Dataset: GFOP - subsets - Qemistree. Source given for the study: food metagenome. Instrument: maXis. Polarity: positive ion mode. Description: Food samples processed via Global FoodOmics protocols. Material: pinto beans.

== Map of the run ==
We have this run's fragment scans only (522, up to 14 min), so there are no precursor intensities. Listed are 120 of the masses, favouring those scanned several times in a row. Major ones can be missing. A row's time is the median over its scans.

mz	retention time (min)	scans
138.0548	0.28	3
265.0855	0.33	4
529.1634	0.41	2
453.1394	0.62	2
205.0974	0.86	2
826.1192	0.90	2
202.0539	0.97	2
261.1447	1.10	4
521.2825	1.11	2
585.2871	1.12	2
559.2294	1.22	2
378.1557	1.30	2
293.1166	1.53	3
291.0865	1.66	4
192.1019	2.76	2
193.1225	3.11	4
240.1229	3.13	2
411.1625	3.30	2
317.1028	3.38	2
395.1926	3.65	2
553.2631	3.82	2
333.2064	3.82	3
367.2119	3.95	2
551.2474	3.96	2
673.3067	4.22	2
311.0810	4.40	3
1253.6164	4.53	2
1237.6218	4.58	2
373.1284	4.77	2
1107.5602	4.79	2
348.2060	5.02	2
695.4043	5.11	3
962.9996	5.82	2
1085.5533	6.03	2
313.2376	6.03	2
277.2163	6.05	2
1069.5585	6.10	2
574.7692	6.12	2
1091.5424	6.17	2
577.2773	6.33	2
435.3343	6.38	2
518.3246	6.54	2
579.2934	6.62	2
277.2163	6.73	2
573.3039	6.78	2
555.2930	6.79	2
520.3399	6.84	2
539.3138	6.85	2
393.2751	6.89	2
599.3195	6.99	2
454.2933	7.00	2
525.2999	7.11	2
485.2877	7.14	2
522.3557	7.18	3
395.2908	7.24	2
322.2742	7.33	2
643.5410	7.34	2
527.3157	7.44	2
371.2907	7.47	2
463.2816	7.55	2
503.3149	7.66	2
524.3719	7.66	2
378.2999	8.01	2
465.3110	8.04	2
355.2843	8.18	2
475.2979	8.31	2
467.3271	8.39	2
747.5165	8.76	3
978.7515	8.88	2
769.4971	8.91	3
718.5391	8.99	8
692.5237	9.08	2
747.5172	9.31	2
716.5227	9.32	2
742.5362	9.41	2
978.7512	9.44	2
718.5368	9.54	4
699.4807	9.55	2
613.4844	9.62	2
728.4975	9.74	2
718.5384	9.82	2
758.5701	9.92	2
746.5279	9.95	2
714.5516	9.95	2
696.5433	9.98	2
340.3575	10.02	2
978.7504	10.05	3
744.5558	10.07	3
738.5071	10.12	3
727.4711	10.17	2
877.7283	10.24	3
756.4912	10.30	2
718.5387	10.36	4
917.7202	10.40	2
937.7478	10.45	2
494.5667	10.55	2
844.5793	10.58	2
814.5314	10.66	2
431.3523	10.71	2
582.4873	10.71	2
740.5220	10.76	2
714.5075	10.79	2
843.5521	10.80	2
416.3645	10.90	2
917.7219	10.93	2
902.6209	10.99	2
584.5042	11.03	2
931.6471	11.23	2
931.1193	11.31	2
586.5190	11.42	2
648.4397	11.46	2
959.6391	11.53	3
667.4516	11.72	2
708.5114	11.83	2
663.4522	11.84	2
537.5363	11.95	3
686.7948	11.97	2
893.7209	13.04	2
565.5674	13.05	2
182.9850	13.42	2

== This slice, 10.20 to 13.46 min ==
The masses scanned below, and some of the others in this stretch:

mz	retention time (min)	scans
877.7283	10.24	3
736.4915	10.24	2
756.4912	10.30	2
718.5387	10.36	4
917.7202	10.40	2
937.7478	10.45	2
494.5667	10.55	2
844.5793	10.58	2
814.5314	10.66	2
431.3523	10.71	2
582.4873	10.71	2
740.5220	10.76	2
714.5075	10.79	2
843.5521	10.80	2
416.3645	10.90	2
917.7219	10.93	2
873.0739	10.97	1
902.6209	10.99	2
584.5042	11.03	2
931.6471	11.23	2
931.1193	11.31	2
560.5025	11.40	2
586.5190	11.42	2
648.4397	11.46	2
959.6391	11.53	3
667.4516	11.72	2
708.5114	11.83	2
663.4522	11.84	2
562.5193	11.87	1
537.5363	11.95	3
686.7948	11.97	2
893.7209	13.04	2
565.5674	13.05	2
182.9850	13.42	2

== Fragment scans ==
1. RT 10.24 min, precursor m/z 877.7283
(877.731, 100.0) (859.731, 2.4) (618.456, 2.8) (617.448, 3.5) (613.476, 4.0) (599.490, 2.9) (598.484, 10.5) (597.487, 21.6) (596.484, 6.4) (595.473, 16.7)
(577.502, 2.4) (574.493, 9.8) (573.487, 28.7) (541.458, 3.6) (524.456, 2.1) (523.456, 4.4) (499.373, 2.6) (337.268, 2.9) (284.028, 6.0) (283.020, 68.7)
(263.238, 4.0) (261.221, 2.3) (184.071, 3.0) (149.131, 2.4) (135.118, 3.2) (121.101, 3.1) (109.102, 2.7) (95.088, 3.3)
Ion formula C57H97O6+; adduct and structure open.

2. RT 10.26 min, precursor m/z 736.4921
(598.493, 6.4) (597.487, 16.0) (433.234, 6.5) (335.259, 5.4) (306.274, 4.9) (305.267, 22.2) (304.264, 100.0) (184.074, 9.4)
[M+H]+ of C41H70NO8P; probably LNAPE 36:6|LNAPE 18:3/N-18:3, CCC=CCC=CCC=CCCCCCCCC(=O)NCCOP(=O)(O)OCC(O)COC(=O)CCCCCCCC=CCC=CCC=CCC or a near isomer.
Annotated peaks:
- 184.074 = C5H15NO4P+
- 304.264 = C20H34NO+
- 335.259 = C21H35O3+
- 433.234 = C21H38O7P+
- 597.487 = C39H65O4+

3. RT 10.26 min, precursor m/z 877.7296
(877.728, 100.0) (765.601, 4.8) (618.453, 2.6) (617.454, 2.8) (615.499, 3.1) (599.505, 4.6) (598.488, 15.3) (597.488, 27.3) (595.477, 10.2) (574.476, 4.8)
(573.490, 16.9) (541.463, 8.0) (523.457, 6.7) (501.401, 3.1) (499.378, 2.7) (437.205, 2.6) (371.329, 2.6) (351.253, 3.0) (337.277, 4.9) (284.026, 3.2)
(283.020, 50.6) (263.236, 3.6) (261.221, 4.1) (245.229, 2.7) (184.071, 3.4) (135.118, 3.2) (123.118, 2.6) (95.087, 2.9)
Ion formula C57H97O6+; adduct and structure open.

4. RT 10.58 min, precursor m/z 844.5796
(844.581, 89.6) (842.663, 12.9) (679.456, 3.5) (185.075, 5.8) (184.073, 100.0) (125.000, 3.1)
Ion formula probably C47H84NNaO8P+. Another ion of the same compound would help confirm this.

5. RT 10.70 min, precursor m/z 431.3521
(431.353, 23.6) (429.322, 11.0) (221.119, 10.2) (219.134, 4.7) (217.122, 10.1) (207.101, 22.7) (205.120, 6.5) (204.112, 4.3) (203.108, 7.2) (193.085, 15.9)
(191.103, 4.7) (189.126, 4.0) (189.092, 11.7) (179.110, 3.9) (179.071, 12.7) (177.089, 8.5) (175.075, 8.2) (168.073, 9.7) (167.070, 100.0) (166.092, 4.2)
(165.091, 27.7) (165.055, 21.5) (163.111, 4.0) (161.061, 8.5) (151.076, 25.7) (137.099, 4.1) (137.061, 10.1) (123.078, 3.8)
Formula candidates: C28H47O3+ 0.88. Assuming C28H47O3+: fragment formulas: 217.122 C14H17O2+, 189.092 C12H13O2+, 179.071 C10H11O3+, 175.075 C11H11O2+, 167.070 C9H11O3+, 165.091 C10H13O2+, 165.055 C9H9O3+, 151.076 C9H11O2+.

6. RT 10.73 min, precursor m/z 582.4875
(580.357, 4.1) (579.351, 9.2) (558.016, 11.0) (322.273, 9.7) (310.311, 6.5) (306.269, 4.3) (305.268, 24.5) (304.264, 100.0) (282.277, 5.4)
Formula candidates: C38H64NO3+ 0.43.

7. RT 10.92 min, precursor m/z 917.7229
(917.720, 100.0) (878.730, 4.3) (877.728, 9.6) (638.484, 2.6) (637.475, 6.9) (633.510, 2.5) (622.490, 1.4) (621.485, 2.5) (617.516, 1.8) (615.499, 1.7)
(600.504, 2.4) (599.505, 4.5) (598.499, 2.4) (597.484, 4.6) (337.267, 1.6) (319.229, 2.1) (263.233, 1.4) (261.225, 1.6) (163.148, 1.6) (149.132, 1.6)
Fragments with one fitting formula: 163.148 C12H19+, 149.132 C11H17+.

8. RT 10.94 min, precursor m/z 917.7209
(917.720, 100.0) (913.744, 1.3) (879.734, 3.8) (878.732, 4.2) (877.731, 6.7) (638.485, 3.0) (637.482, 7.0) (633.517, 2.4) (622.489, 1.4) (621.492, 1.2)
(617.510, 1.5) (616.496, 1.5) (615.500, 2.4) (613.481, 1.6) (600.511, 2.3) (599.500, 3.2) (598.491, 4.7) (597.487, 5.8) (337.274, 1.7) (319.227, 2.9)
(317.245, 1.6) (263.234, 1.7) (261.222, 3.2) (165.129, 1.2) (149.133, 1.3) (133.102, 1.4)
Fragments with one fitting formula: 149.133 C11H17+, 133.102 C10H13+.

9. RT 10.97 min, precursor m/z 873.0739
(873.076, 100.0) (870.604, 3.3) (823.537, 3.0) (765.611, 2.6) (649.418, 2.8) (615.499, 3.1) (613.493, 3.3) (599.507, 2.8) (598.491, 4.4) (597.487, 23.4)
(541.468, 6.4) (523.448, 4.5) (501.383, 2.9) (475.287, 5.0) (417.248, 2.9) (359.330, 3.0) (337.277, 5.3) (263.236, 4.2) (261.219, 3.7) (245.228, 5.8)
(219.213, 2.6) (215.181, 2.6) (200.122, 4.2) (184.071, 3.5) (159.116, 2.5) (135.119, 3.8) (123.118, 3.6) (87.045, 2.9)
Fragments with one fitting formula: 159.116 C12H15+.

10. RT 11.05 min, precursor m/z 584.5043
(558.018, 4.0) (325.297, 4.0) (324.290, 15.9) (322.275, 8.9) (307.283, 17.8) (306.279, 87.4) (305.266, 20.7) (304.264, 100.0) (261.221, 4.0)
C38H66NO3+; most likely C38H65NO3 as [M+H]+. No structure assigned. Class: Fatty Acyls.
Annotated peaks:
- 261.221 = C18H29O+
- 304.264 = C20H34NO+
- 306.279 = C20H36NO+
- 322.275 = C20H36NO2+
- 324.290 = C20H38NO2+
Candidates for C38H65NO3 [M+H]+, with the chance of each:
- 0.11 CCC=CCC=CCC=CCCCCCCCC(=O)NCCOC(=O)CCCCCCCC=CCC=CCCCCC (in silico)
- 0.89 not listed

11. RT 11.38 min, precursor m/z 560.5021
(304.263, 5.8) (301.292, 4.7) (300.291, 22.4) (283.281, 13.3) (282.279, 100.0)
Ion formula probably C36H66NO3+.
Annotated peaks:
- 282.279 = C18H36NO+
- 300.291 = C18H38NO2+
- 304.263 = C20H34NO+
Candidates for C36H65NO3 [M+H]+, with the chance of each:
- 0.12 CCC=CCC=CCC=CCCCCCCCC(=O)OCCNC(=O)CCCCCCCCCCCCCCC (in silico)
- 0.88 not listed

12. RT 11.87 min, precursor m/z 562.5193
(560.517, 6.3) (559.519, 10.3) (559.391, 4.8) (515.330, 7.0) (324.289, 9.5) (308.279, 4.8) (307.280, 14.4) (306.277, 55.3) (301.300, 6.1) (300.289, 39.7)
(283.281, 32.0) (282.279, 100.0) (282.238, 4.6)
Ion formula probably C36H68NO3+. This scan alone may not settle the call.
Annotated peaks:
- 282.279 = C18H36NO+
- 300.289 = C18H38NO2+
- 324.289 = C20H38NO2+
Candidates for C36H67NO3 [M+H]+, with the chance of each:
- 0.10 CCCCCC=CCC=CCCCCCCCC(=O)NCCOC(=O)CCCCCCCCCCCCCCC (in silico)
- 0.90 not listed

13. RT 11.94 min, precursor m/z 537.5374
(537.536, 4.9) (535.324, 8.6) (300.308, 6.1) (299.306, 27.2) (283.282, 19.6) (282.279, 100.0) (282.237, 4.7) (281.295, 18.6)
[M+H]+ of C34H68N2O2; a weak lead is N-[2-(hexadecanoylamino)ethyl]hexadecanamide, CCCCCCCCCCCCCCCC(=O)NCCNC(=O)CCCCCCCCCCCCCCC or something close to it. Class: Fatty Acyls.
Annotated peaks:
- 281.295 = C18H37N2+
- 282.279 = C18H36NO+
- 299.306 = C18H39N2O+
- 537.536 = C34H69N2O2+ precursor

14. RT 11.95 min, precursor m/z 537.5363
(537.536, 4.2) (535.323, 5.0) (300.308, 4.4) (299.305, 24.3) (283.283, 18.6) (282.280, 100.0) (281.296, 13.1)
[M+H]+ of C34H68N2O2; a weak lead is N-[2-(hexadecanoylamino)ethyl]hexadecanamide, CCCCCCCCCCCCCCCC(=O)NCCNC(=O)CCCCCCCCCCCCCCC or something close to it.
Annotated peaks:
- 281.296 = C18H37N2+
- 282.280 = C18H36NO+
- 299.305 = C18H39N2O+
- 537.536 = C34H69N2O2+ precursor

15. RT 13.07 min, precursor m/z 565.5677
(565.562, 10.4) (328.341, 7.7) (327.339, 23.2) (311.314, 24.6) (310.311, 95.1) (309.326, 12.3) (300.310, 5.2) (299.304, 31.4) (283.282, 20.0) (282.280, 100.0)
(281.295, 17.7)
[M+H]+ of C36H72N2O2; a weak lead is N-[2-(hexadecanoylamino)ethyl]octadecanamide, CCCCCCCCCCCCCCCCCC(=O)NCCNC(=O)CCCCCCCCCCCCCCC or something close to it. Class: Fatty Acyls.
Annotated peaks:
- 281.295 = C18H37N2+
- 282.280 = C18H36NO+
- 309.326 = C20H41N2+
- 310.311 = C20H40NO+
- 565.562 = C36H73N2O2+ precursor

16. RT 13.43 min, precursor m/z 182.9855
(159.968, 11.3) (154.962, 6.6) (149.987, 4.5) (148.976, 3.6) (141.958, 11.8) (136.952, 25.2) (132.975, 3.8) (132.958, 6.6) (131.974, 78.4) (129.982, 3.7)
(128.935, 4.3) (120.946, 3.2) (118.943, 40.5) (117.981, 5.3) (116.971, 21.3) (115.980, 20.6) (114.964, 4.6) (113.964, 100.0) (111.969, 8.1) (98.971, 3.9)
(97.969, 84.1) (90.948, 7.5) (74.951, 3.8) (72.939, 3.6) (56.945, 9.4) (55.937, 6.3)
Reads as inorganic or metal-containing ion.

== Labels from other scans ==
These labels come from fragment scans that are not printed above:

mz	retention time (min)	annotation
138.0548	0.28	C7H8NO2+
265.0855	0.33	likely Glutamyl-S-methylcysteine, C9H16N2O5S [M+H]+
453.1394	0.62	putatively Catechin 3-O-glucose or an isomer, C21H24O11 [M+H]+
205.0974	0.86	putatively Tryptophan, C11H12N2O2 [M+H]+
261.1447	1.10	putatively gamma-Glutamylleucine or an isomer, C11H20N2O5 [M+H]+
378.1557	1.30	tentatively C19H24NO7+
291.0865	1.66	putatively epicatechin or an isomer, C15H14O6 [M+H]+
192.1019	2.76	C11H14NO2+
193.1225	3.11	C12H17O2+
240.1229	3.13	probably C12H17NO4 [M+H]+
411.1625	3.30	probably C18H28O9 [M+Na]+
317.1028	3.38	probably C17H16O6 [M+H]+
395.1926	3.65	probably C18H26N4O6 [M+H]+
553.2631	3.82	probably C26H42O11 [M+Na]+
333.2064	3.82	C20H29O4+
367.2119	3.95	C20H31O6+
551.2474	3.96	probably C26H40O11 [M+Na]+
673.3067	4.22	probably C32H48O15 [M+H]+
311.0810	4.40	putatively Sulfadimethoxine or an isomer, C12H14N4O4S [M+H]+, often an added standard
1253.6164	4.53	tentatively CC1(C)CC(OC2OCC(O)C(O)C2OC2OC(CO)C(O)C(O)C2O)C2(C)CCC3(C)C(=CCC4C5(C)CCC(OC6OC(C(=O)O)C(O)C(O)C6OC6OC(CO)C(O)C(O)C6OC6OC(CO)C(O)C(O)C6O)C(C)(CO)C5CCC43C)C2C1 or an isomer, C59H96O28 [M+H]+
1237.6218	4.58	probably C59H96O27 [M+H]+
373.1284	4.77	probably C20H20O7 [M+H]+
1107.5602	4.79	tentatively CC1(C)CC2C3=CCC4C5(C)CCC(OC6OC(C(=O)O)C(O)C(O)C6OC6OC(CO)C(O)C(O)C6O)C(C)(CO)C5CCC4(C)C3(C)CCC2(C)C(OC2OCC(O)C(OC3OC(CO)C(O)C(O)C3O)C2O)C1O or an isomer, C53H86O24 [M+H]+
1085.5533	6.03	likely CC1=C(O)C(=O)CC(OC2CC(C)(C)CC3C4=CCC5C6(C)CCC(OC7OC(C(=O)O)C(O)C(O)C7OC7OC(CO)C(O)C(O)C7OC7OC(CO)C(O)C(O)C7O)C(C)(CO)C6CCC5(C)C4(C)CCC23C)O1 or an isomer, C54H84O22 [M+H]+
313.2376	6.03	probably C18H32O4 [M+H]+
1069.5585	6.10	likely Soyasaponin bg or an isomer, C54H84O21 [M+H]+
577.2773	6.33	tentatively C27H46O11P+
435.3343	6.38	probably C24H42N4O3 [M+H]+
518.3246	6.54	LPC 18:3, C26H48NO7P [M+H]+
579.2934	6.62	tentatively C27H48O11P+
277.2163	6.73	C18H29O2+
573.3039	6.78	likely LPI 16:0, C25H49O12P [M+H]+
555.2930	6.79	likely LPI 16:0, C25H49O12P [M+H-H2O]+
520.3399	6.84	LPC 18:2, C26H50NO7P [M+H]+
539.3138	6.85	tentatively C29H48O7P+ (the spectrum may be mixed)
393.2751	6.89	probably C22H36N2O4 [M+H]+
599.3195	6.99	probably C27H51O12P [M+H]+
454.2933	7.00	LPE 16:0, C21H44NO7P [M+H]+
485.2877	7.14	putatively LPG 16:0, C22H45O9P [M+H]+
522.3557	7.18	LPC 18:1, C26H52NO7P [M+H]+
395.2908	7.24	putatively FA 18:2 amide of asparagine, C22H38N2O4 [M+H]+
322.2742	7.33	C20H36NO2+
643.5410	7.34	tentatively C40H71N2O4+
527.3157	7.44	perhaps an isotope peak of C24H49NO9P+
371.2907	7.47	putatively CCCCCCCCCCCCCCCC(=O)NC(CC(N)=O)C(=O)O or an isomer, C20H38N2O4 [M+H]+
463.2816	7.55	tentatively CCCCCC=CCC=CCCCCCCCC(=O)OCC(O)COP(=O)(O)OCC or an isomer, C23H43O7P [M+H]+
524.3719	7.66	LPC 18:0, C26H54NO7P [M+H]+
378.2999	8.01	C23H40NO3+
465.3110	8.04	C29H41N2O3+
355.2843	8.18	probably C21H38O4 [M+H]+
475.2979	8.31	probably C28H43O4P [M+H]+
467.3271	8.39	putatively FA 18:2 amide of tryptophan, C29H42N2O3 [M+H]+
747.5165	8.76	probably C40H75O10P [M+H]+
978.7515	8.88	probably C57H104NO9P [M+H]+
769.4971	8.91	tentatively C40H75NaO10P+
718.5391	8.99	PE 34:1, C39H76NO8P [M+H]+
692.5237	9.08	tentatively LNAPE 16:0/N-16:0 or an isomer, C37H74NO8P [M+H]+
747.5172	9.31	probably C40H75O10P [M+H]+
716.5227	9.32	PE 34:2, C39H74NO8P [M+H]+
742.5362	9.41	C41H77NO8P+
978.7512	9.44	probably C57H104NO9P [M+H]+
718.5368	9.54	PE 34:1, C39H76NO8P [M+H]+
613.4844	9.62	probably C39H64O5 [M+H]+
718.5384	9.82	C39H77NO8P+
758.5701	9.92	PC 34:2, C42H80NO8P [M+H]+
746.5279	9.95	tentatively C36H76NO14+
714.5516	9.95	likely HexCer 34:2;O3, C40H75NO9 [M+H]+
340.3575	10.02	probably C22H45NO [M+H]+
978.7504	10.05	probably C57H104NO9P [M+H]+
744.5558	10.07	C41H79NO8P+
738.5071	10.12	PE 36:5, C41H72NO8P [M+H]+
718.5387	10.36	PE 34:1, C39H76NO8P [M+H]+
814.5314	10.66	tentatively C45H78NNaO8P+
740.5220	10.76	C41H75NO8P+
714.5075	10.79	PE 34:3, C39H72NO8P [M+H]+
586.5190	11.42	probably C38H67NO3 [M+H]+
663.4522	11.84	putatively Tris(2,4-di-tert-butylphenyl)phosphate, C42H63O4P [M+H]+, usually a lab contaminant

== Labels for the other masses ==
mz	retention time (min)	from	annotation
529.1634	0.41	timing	probably [2M+H]+ of the molecule that gives 265.0855 (likely Glutamyl-S-methylcysteine)
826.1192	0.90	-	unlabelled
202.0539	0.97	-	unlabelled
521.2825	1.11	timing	probably [2M+H]+ of the molecule that gives 261.1447 (putatively gamma-Glutamylleucine or an isomer)
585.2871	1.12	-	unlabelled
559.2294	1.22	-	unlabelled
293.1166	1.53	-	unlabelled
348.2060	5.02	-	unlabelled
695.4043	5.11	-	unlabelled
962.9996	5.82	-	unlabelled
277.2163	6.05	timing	probably [M+H-2H2O]+ of the molecule that gives 313.2376 (C18H32O4)
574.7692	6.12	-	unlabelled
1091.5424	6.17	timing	probably [M+Na]+ of the molecule that gives 1069.5585 (likely Soyasaponin bg or an isomer)
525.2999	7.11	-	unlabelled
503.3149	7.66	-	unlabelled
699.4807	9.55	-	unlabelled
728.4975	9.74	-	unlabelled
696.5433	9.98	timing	probably [M+H-H2O]+ of the molecule that gives 714.5516 (likely HexCer 34:2;O3)
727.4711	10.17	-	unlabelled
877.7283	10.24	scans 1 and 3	probably C57H97O6+
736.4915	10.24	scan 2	likely LNAPE 36:6|LNAPE 18:3/N-18:3 or an isomer, C41H70NO8P [M+H]+
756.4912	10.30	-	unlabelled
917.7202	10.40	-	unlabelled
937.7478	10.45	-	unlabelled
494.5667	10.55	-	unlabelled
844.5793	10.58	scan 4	tentatively C47H84NNaO8P+
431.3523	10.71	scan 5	unlabelled
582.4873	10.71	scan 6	unlabelled
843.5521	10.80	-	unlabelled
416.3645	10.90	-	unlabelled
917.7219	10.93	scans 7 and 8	unlabelled
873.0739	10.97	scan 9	unlabelled
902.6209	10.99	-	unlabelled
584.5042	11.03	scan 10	probably C38H65NO3 [M+H]+
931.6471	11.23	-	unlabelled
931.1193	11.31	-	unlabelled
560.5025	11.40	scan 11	tentatively C36H66NO3+
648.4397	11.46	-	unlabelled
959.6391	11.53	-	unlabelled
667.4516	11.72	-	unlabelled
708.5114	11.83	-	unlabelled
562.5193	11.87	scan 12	tentatively C36H68NO3+
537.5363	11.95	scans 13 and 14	tentatively N-[2-(hexadecanoylamino)ethyl]hexadecanamide or an isomer, C34H68N2O2 [M+H]+, usually a lab contaminant
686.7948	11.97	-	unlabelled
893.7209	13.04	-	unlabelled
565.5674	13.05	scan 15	tentatively N-[2-(hexadecanoylamino)ethyl]octadecanamide or an isomer, C36H72N2O2 [M+H]+, usually a lab contaminant
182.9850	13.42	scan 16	probably an inorganic or metal-containing ion

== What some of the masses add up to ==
- At 0.33 min, 2 masses probably come from one molecule, likely Glutamyl-S-methylcysteine (C9H16N2O5S): 265.0855 [M+H]+ and 529.1634 [2M+H]+.
- At 1.10 min, 2 masses probably come from one molecule, putatively gamma-Glutamylleucine or an isomer (C11H20N2O5): 261.1447 [M+H]+ and 521.2825 [2M+H]+.
- At 6.03 min, 2 masses probably come from one molecule, C18H32O4: 313.2376 [M+H]+ and 277.2163 [M+H-2H2O]+.
- At 6.10 min, 2 masses probably come from one molecule, likely Soyasaponin bg or an isomer (C54H84O21): 1069.5585 [M+H]+ and 1091.5424 [M+Na]+.
- At 9.95 min, 2 masses probably come from one molecule, likely HexCer 34:2;O3 (C40H75NO9): 714.5516 [M+H]+ and 696.5433 [M+H-H2O]+.